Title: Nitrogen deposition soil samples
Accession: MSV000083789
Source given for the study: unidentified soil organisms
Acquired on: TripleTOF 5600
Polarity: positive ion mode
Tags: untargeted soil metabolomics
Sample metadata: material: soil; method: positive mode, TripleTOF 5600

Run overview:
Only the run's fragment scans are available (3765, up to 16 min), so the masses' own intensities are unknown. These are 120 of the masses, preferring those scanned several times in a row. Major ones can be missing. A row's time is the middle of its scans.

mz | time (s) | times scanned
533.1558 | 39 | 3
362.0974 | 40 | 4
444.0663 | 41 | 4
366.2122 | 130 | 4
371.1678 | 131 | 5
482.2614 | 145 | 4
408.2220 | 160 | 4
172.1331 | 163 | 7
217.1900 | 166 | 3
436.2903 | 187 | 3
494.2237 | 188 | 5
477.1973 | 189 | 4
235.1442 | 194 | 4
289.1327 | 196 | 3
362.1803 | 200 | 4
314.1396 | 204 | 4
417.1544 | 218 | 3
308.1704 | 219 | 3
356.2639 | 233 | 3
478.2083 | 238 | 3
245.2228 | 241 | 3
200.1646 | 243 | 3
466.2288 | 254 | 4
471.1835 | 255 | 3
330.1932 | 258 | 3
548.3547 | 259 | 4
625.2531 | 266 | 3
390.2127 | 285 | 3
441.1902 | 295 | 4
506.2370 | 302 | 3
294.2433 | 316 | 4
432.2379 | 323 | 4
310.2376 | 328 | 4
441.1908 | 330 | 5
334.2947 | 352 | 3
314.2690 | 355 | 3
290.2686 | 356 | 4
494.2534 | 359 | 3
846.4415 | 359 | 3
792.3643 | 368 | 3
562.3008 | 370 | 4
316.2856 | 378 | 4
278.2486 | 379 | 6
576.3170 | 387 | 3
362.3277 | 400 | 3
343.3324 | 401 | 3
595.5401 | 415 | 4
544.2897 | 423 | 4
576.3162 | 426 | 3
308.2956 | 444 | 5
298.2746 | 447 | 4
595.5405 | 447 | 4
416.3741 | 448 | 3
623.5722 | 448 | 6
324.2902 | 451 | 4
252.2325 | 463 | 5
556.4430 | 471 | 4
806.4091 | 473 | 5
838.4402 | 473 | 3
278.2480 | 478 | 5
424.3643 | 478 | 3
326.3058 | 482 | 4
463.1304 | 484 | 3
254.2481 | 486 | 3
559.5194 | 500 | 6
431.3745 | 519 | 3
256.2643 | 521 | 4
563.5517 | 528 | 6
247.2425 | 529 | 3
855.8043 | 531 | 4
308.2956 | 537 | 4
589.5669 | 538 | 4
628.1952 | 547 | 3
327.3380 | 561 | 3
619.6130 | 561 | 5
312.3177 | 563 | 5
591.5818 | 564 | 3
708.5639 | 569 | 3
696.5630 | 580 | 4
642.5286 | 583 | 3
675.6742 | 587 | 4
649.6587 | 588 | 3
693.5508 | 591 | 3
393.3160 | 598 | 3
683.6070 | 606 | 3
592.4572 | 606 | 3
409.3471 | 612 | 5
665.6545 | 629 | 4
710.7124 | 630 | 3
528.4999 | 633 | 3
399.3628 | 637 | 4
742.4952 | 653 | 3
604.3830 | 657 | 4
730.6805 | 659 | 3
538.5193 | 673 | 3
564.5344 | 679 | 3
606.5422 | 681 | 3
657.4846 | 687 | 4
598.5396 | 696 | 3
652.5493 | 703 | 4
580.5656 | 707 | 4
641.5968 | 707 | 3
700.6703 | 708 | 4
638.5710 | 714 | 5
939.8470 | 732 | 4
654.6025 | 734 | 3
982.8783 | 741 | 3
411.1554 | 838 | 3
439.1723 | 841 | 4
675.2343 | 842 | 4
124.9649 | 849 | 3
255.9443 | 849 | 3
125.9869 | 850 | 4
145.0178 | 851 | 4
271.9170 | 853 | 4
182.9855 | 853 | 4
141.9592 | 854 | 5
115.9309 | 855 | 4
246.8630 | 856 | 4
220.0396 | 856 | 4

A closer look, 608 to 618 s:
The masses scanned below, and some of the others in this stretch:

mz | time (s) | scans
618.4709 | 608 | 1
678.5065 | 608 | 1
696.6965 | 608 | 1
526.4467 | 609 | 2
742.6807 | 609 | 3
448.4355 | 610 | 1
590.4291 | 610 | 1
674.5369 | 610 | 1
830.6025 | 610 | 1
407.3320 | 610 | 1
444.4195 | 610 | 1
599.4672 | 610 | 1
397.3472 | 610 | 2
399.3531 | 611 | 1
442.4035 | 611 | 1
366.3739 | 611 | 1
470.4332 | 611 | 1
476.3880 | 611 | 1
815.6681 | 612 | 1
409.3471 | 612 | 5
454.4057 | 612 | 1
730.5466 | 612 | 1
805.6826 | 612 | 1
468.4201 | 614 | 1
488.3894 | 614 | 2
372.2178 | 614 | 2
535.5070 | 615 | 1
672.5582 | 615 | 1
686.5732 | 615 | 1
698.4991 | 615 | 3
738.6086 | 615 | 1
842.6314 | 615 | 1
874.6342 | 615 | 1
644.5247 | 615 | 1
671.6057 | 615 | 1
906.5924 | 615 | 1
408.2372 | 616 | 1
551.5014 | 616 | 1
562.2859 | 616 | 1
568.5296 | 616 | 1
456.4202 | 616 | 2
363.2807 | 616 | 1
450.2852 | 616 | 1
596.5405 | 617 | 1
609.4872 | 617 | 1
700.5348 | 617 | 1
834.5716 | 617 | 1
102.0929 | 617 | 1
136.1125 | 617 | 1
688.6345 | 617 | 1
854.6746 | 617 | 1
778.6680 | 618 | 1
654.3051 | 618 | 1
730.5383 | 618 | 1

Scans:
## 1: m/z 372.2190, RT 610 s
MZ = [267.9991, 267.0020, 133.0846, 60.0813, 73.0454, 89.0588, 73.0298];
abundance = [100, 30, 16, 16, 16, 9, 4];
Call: Fragments with one fitting formula: 89.0588 C4H9O2+, 60.0813 C3H10N+.

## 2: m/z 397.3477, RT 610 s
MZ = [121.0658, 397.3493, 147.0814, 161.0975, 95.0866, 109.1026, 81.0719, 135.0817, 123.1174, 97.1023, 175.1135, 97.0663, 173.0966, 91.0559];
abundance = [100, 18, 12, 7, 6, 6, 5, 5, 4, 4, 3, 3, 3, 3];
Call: Ion C28H45O+, likely [M+H]+ of C28H44O; structure open. Confidence 0.75.
Candidates for C28H44O [M+H]+, with the chance of each: CC(C)C(C)CCC(C)C1CCC2C3CCC4=CC(=O)C=CC4(C)C3CCC12C (in silico), p=0.10 | CCC(CCC(C)C1CCC2C1CCC1C2CCC2=CC(=O)C=CC21C)C(C)C, p=0.06 | other, p=0.84
Assigned peaks: 95.0866: C7H11+ | 109.1026: C8H13+ | 121.0658: C8H9O+ | 135.0817: C9H11O+ | 147.0814: C10H11O+ | 161.0975: C11H13O+ | 397.3493: C28H45O+ (precursor)

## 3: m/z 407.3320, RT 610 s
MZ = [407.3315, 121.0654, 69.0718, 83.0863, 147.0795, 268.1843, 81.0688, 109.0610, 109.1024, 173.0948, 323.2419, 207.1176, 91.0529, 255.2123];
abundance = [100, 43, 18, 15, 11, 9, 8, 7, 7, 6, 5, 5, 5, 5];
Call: Tentative composition C29H43O+. A better scan would help confirm this. Confidence 0.80.
Candidates for C29H42O [M+H]+, with the chance of each: CCC(C=CC(C)C1CCC2C3C=CC4=CC(=O)C=CC4(C)C3CCC12C)C(C)C, p=0.15 | other, p=0.85
Assigned peaks: 81.0688: C6H9+ | 83.0863: C6H11+ | 91.0529: C7H7+ | 109.1024: C8H13+ | 121.0654: C8H9O+ | 147.0795: C10H11O+ | 173.0948: C12H13O+ | 207.1176: C16H15+ | 255.2123: C19H27+ | 407.3315: C29H43O+ (precursor)

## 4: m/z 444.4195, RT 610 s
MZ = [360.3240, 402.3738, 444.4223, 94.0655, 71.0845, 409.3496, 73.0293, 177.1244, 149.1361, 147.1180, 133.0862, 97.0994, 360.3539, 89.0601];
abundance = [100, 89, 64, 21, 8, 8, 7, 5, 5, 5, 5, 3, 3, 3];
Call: Ion C30H54NO+, likely [M+H]+ of C30H53NO; structure open. Confidence 0.71.
Candidates for C30H53NO [M+H]+, with the chance of each: CCCCCCCCCCCCCCCCCC(=O)Nc1c(C(C)C)cccc1C(C)C (in silico), p=0.23 | other, p=0.77
Assigned peaks: 71.0845: C5H11+ | 94.0655: C6H8N+ | 147.1180: C11H15+ | 360.3240: C24H42NO+ (C6H12 lost) | 402.3738: C27H48NO+ (C3H6 lost) | 444.4223: C30H54NO+ (precursor)

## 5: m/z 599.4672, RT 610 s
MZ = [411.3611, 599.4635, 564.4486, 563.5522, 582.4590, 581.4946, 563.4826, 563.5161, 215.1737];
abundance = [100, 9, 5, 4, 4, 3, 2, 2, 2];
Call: Ion C38H63O5+, likely [M+H]+ of C38H62O5; structure open. Confidence 0.77.
Candidates for C38H62O5 [M+H]+, with the chance of each: CC1CCC2(C(=O)OC(C)(C)C(=O)OC(C)(C)C)CCC3(C)C(=CCC4C5(C)CCC(O)C(C)(C)C5CCC43C)C2C1C, p=0.44 | other, p=0.56
Assigned peaks: 411.3611: C29H47O+ | 599.4635: C38H63O5+ (precursor)

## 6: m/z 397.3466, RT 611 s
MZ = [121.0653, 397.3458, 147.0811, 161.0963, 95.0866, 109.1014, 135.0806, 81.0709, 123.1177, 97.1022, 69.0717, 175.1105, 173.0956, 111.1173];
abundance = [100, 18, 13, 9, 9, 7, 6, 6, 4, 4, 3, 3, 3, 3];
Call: Ion C28H45O+, likely [M+H]+ of C28H44O; structure open. Confidence 0.75.
Candidates for C28H44O [M+H]+, with the chance of each: CC(C)C(C)CCC(C)C1CCC2C3CCC4=CC(=O)C=CC4(C)C3CCC12C (in silico), p=0.10 | CCC(CCC(C)C1CCC2C1CCC1C2CCC2=CC(=O)C=CC21C)C(C)C, p=0.06 | other, p=0.84
Assigned peaks: 81.0709: C6H9+ | 95.0866: C7H11+ | 97.1022: C7H13+ | 109.1014: C8H13+ | 121.0653: C8H9O+ | 123.1177: C9H15+ | 135.0806: C9H11O+ | 147.0811: C10H11O+ | 161.0963: C11H13O+ | 397.3458: C28H45O+ (precursor)

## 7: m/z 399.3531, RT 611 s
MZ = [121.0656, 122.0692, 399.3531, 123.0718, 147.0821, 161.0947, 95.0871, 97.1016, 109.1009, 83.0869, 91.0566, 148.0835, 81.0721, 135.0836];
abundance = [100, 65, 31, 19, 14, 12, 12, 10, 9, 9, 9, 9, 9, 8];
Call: Tentative composition C28H45O+. What was isolated is the M+2 isotope of that ion. Confidence 0.62.

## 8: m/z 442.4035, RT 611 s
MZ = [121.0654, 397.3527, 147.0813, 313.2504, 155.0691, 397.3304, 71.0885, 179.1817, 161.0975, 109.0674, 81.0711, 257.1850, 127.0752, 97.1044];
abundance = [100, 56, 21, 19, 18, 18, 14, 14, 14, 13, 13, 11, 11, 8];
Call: Tentative composition C30H52NO+. A better scan would help confirm this. Confidence 0.84.
Candidates for C30H51NO [M+H]+, with the chance of each: C=C(C)C1CCC2(CN)CCC3(C)C(CCC4C5(C)CCC(O)C(C)(C)C5CCC43C)C12, p=0.07 | CC1(C)CCC2(CN)CCC3(C)C(=CCC4C5(C)CCC(O)C(C)(C)C5CCC43C)C2C1, p=0.06 | C=C(C)C1CCC2(CO)CCC3(C)C(CCC4C5(C)CCC(N)C(C)(C)C5CCC43C)C12, p=0.06 | CC1(CO)CCC2(C)CCC3(C)C(=CCC4C5(C)CCCNC(C)(C)C5CCC43C)C2C1, p=0.04 | other, p=0.77
Assigned peaks: 81.0711: C6H9+ | 121.0654: C8H9O+ | 147.0813: C10H11O+ | 161.0975: C11H13O+ | 313.2504: C22H33O+

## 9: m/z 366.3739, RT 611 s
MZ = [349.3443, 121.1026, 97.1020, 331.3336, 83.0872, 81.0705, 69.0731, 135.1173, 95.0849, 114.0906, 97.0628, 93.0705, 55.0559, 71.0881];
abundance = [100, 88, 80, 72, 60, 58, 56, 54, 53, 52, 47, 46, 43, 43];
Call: Ranked ion formulas (unconfirmed): C24H48NO+ 0.92. Top candidate: [M+H]+ of C24H47NO. Under C24H48NO+: peaks explained: 349.3443 C24H45O+, 331.3336 C24H43+, 135.1173 C10H15+, 121.1026 C9H13+, 114.0906 C6H12NO+, 97.1020 C7H13+, 95.0849 C7H11+, 93.0705 C7H9+, 83.0872 C6H11+, 81.0705 C6H9+.

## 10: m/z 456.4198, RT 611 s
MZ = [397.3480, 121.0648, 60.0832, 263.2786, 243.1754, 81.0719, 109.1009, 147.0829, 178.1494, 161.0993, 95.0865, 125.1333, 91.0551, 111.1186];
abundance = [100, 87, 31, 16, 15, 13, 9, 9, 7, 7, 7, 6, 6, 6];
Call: Ion formula C31H54NO+; adduct and structure open. Confidence 0.97.
Assigned peaks: 91.0551: C7H7+ | 95.0865: C7H11+ | 109.1009: C8H13+ | 111.1186: C8H15+ | 121.0648: C8H9O+ | 125.1333: C9H17+ | 243.1754: C17H23O+ | 397.3480: C28H45O+ (C3H9N lost)

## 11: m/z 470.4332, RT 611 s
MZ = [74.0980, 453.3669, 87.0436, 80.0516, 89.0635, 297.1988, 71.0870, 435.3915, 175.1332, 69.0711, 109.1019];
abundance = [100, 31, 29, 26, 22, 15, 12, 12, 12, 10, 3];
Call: Fragments with one fitting formula: 87.0436 C4H7O2+, 74.0980 C4H12N+, 71.0870 C5H11+, 69.0711 C5H9+.

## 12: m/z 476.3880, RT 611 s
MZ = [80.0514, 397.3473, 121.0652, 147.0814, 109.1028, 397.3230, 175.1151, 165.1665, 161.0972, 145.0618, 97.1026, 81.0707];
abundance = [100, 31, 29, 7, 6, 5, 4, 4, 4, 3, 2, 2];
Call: Tentative composition C31H51NNaO+. This ion alone may not settle the call. Much of the strong signal is not assigned to this ion.

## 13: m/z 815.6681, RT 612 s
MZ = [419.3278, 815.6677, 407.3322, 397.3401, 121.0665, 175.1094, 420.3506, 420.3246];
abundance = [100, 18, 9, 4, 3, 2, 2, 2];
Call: Appears at about the same time as scan 2, and together they fit one molecule, C28H44O, as [M+H]+ there and [2M+Na]+ here. The ion is then C56H88NaO2+.

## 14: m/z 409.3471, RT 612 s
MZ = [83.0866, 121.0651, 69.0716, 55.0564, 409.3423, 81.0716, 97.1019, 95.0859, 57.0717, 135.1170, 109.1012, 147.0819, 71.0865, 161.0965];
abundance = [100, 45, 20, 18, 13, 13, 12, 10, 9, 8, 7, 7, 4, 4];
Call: Tentatively CCC(C=CC(C)C1CCC2C3CCC4=CC(=O)C=CC4(C)C3CCC12C)C(C)C (C29H44O, [M+H]+). Confidence 0.58. Class: Steroids and steroid derivatives.
Candidates for C29H44O [M+H]+, with the chance of each: CCC(C=CC(C)C1CCC2C3CCC4=CC(=O)C=CC4(C)C3CCC12C)C(C)C, p=0.58 | CCC(C=CC(C)C1CCC2C3CC(=O)C4=CC=CCC4(C)C3CCC12C)C(C)C, p=0.06 | CCC(C=CC(C)C1CCC2C3CCC4=CC=CC(=O)C4(C)C3CCC12C)C(C)C, p=0.05 | other, p=0.31
Assigned peaks: 83.0866: C6H11+ | 95.0859: C7H11+ | 97.1019: C7H13+ | 109.1012: C8H13+ | 121.0651: C8H9O+ | 135.1170: C10H15+ | 147.0819: C10H11O+

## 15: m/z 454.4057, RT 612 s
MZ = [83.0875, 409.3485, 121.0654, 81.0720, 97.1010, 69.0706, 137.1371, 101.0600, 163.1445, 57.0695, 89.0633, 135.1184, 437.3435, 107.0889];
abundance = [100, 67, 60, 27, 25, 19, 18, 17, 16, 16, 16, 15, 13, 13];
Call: Tentative composition C31H52NO+.

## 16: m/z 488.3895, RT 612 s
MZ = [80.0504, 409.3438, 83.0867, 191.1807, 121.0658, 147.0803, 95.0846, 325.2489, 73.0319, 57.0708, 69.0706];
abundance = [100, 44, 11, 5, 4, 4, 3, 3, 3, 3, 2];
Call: Tentative composition C34H50NO+. Confidence 0.80.
Assigned peaks: 80.0504: C5H6N+ | 83.0867: C6H11+ | 191.1807: C14H23+ | 409.3438: C29H45O+ (C5H5N lost)

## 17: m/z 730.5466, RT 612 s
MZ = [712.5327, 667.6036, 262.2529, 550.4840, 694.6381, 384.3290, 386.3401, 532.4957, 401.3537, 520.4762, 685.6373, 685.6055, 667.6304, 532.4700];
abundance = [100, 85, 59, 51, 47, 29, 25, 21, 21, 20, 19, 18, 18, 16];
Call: Ion C40H76NO10+, likely [M+H]+ of C40H75NO10; structure open. Confidence 0.82.
Candidates for C40H75NO10 [M+H]+, with the chance of each: CCCCCC=CCCCCCC=CCC(O)C(COC1OC(OCO)C(O)C(O)C1O)NC(=O)C(O)CCCCCCCCCCCCCC, p=0.05 | other, p=0.95
Assigned peaks: 262.2529: C18H32N+ | 384.3290: C26H42NO+ | 520.4762: C33H62NO3+ | 532.4700: C34H62NO3+ | 532.4957: C31H66NO5+ | 550.4840: C34H64NO4+ | 712.5327: C40H74NO9+ (H2O lost)

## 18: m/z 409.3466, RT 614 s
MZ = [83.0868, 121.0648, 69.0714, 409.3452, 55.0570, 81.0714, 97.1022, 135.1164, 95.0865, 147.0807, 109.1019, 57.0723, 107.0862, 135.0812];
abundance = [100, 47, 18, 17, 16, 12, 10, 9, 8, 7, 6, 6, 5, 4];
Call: Tentatively CCC(C=CC(C)C1CCC2C3CCC4=CC(=O)C=CC4(C)C3CCC12C)C(C)C (C29H44O, [M+H]+). Confidence 0.58. Class: Steroids and steroid derivatives.
Candidates for C29H44O [M+H]+, with the chance of each: CCC(C=CC(C)C1CCC2C3CCC4=CC(=O)C=CC4(C)C3CCC12C)C(C)C, p=0.58 | CCC(C=CC(C)C1CCC2C3CC(=O)C4=CC=CCC4(C)C3CCC12C)C(C)C, p=0.06 | CCC(C=CC(C)C1CCC2C3CCC4=CC=CC(=O)C4(C)C3CCC12C)C(C)C, p=0.05 | other, p=0.31
Assigned peaks: 69.0714: C5H9+ | 81.0714: C6H9+ | 83.0868: C6H11+ | 95.0865: C7H11+ | 97.1022: C7H13+ | 107.0862: C8H11+ | 109.1019: C8H13+ | 121.0648: C8H9O+ | 135.0812: C9H11O+ | 135.1164: C10H15+ | 147.0807: C10H11O+ | 409.3452: C29H45O+ (precursor)

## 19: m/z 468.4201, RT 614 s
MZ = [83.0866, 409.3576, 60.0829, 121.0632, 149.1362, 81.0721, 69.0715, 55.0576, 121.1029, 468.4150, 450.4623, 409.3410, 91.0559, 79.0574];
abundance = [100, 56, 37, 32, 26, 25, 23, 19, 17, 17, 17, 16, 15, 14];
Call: Fragments with one fitting formula: 121.1029 C9H13+, 83.0866 C6H11+, 69.0715 C5H9+.

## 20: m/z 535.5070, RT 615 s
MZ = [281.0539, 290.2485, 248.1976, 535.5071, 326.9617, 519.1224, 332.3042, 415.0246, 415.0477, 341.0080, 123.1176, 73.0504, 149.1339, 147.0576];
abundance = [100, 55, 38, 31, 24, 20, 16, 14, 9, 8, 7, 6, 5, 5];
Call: Fragments with one fitting formula: 149.1339 C11H17+, 123.1176 C9H15+.

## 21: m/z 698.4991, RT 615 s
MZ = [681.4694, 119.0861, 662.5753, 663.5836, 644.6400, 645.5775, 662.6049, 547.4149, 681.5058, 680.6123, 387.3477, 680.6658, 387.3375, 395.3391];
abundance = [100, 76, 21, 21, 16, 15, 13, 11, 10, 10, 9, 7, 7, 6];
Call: Ranked ion formulas (unconfirmed): C42H68NO7+ 0.42. Precursor loses NH3 to 681.4694. Fragments with one fitting formula: 119.0861 C9H11+.

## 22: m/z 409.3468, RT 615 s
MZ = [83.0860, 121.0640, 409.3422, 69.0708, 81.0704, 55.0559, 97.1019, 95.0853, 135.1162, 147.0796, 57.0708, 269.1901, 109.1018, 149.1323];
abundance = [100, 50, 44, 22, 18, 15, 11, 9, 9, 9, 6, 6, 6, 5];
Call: Tentatively CCC(C=CC(C)C1CCC2C3CCC4=CC(=O)C=CC4(C)C3CCC12C)C(C)C (C29H44O, [M+H]+). Confidence 0.57. Class: Steroids and steroid derivatives.
Candidates for C29H44O [M+H]+, with the chance of each: CCC(C=CC(C)C1CCC2C3CCC4=CC(=O)C=CC4(C)C3CCC12C)C(C)C, p=0.57 | CCC(C=CC(C)C1CCC2C3CC(=O)C4=CC=CCC4(C)C3CCC12C)C(C)C, p=0.06 | CCC(C=CC(C)C1CCC2C3CCC4=CC=CC(=O)C4(C)C3CCC12C)C(C)C, p=0.05 | other, p=0.32
Assigned peaks: 55.0559: C4H7+ | 57.0708: C4H9+ | 69.0708: C5H9+ | 81.0704: C6H9+ | 83.0860: C6H11+ | 95.0853: C7H11+ | 97.1019: C7H13+ | 109.1018: C8H13+ | 121.0640: C8H9O+ | 135.1162: C10H15+ | 147.0796: C10H11O+ | 149.1323: C11H17+ | 269.1901: C19H25O+

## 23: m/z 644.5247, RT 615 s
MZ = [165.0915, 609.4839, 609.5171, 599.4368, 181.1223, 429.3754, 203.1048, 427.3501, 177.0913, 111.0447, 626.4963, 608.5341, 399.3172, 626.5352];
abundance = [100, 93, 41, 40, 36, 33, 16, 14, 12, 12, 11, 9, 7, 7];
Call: Ion formula C40H70NO5+; adduct and structure open. Confidence 0.95. Class: Prenol lipids.
Assigned peaks: 111.0447: C6H7O2+ | 165.0915: C10H13O2+ | 177.0913: C11H13O2+ | 181.1223: C11H17O2+ | 429.3754: C29H49O2+ | 609.4839: C40H65O4+ (H2O + NH3 lost)

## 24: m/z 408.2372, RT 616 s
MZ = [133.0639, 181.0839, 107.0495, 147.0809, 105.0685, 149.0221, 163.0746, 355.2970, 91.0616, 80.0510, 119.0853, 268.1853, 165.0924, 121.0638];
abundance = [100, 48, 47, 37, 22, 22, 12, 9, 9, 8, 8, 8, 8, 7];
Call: Ion C22H34NO6+, likely [M+NH4]+ of C22H30O6; structure open. Confidence 0.98.
Assigned peaks: 105.0685: C8H9+ | 107.0495: C7H7O+ | 119.0853: C9H11+ | 121.0638: C8H9O+ | 133.0639: C9H9O+ | 147.0809: C10H11O+ | 149.0221: C8H5O3+ | 163.0746: C10H11O2+ | 165.0924: C10H13O2+

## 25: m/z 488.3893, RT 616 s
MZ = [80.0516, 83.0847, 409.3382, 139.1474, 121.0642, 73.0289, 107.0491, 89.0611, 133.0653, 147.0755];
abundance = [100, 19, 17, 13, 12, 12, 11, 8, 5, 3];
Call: Tentative composition C34H50NO+.

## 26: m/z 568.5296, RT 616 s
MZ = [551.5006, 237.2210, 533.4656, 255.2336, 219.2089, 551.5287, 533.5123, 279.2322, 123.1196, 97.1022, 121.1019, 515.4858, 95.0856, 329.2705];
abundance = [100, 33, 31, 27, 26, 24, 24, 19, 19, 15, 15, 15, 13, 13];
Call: Ion formula C35H70NO4+; adduct and structure open. Confidence 0.99.
Assigned peaks: 95.0856: C7H11+ | 97.1022: C7H13+ | 121.1019: C9H13+ | 237.2210: C16H29O+ | 255.2336: C16H31O2+ | 279.2322: C18H31O2+ | 329.2705: C19H37O4+ | 515.4858: C35H63O2+ (2 H2O + NH3 lost) | 551.5006: C35H67O4+ (NH3 lost)

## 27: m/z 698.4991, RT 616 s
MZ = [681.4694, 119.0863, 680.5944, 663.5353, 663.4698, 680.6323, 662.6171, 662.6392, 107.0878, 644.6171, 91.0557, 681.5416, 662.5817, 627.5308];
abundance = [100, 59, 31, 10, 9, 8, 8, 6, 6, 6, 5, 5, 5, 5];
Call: Precursor loses NH3 to 681.4694. Fragments with one fitting formula: 119.0863 C9H11+.

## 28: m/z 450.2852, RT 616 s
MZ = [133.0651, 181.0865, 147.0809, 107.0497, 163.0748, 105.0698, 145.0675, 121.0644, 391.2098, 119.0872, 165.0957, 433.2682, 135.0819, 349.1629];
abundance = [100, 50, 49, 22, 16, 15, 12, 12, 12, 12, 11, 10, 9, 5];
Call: Ion C25H40NO6+, likely [M+NH4]+ of C25H36O6; structure open. Confidence 0.98. Class: Benzene and substituted derivatives.
Assigned peaks: 105.0698: C8H9+ | 107.0497: C7H7O+ | 119.0872: C9H11+ | 121.0644: C8H9O+ | 133.0651: C9H9O+ | 135.0819: C9H11O+ | 147.0809: C10H11O+ | 163.0748: C10H11O2+ | 181.0865: C10H13O3+ | 349.1629: C19H25O6+ | 391.2098: C22H31O6+ (C3H9N lost)

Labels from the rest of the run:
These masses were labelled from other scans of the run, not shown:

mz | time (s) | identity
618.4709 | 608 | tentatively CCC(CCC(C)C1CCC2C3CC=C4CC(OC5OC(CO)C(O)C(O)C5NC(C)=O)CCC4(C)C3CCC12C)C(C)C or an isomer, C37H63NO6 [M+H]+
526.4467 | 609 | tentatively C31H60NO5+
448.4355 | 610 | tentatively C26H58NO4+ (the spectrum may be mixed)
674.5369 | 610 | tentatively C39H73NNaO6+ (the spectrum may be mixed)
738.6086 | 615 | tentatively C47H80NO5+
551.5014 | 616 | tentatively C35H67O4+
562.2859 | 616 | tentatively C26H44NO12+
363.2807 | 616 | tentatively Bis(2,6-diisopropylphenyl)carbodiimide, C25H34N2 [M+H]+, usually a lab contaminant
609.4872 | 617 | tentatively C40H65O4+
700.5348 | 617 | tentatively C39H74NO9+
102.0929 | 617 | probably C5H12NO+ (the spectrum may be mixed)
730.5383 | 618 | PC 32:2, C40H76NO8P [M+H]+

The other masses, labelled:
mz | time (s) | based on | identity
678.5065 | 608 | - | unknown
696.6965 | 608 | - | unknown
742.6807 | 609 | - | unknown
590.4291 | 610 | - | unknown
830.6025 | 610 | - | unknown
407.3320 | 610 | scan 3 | tentatively C29H43O+
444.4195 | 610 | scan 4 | probably C30H53NO [M+H]+
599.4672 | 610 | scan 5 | probably C38H62O5 [M+H]+
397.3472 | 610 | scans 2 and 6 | probably C28H44O [M+H]+
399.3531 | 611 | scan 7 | perhaps an isotope peak of C28H45O+
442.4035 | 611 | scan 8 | tentatively C30H52NO+
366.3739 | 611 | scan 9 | unknown
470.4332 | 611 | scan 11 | unknown
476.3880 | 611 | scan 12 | tentatively C31H51NNaO+ (the spectrum may be mixed)
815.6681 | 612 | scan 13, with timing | probably [2M+Na]+ of the molecule that gives 397.3472 (C28H44O)
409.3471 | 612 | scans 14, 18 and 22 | tentatively CCC(C=CC(C)C1CCC2C3CCC4=CC(=O)C=CC4(C)C3CCC12C)C(C)C, C29H44O [M+H]+
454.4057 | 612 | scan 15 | tentatively C31H52NO+
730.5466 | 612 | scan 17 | probably C40H75NO10 [M+H]+
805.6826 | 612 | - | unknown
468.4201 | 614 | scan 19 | unknown
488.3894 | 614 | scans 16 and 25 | tentatively C34H50NO+
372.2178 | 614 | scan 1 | unknown
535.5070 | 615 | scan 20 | unknown
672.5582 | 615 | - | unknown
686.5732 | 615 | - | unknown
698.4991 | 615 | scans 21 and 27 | unknown
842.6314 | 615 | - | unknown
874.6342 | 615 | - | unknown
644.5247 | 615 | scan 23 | C40H70NO5+
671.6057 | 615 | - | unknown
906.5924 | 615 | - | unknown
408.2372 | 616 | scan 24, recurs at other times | probably C22H30O6 [M+NH4]+ (perhaps background, or a peak's tail)
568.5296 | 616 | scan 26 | C35H70NO4+
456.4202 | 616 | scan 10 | C31H54NO+
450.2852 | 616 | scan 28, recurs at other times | probably C25H36O6 [M+NH4]+ (perhaps background, or a peak's tail)
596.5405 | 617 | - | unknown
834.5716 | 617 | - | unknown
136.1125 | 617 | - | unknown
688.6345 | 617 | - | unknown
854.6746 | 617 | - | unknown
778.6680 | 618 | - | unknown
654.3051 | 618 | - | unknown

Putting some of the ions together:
- At 610 s, 2 masses probably come from one molecule, C28H44O: 397.3472 [M+H]+ and 815.6681 [2M+Na]+.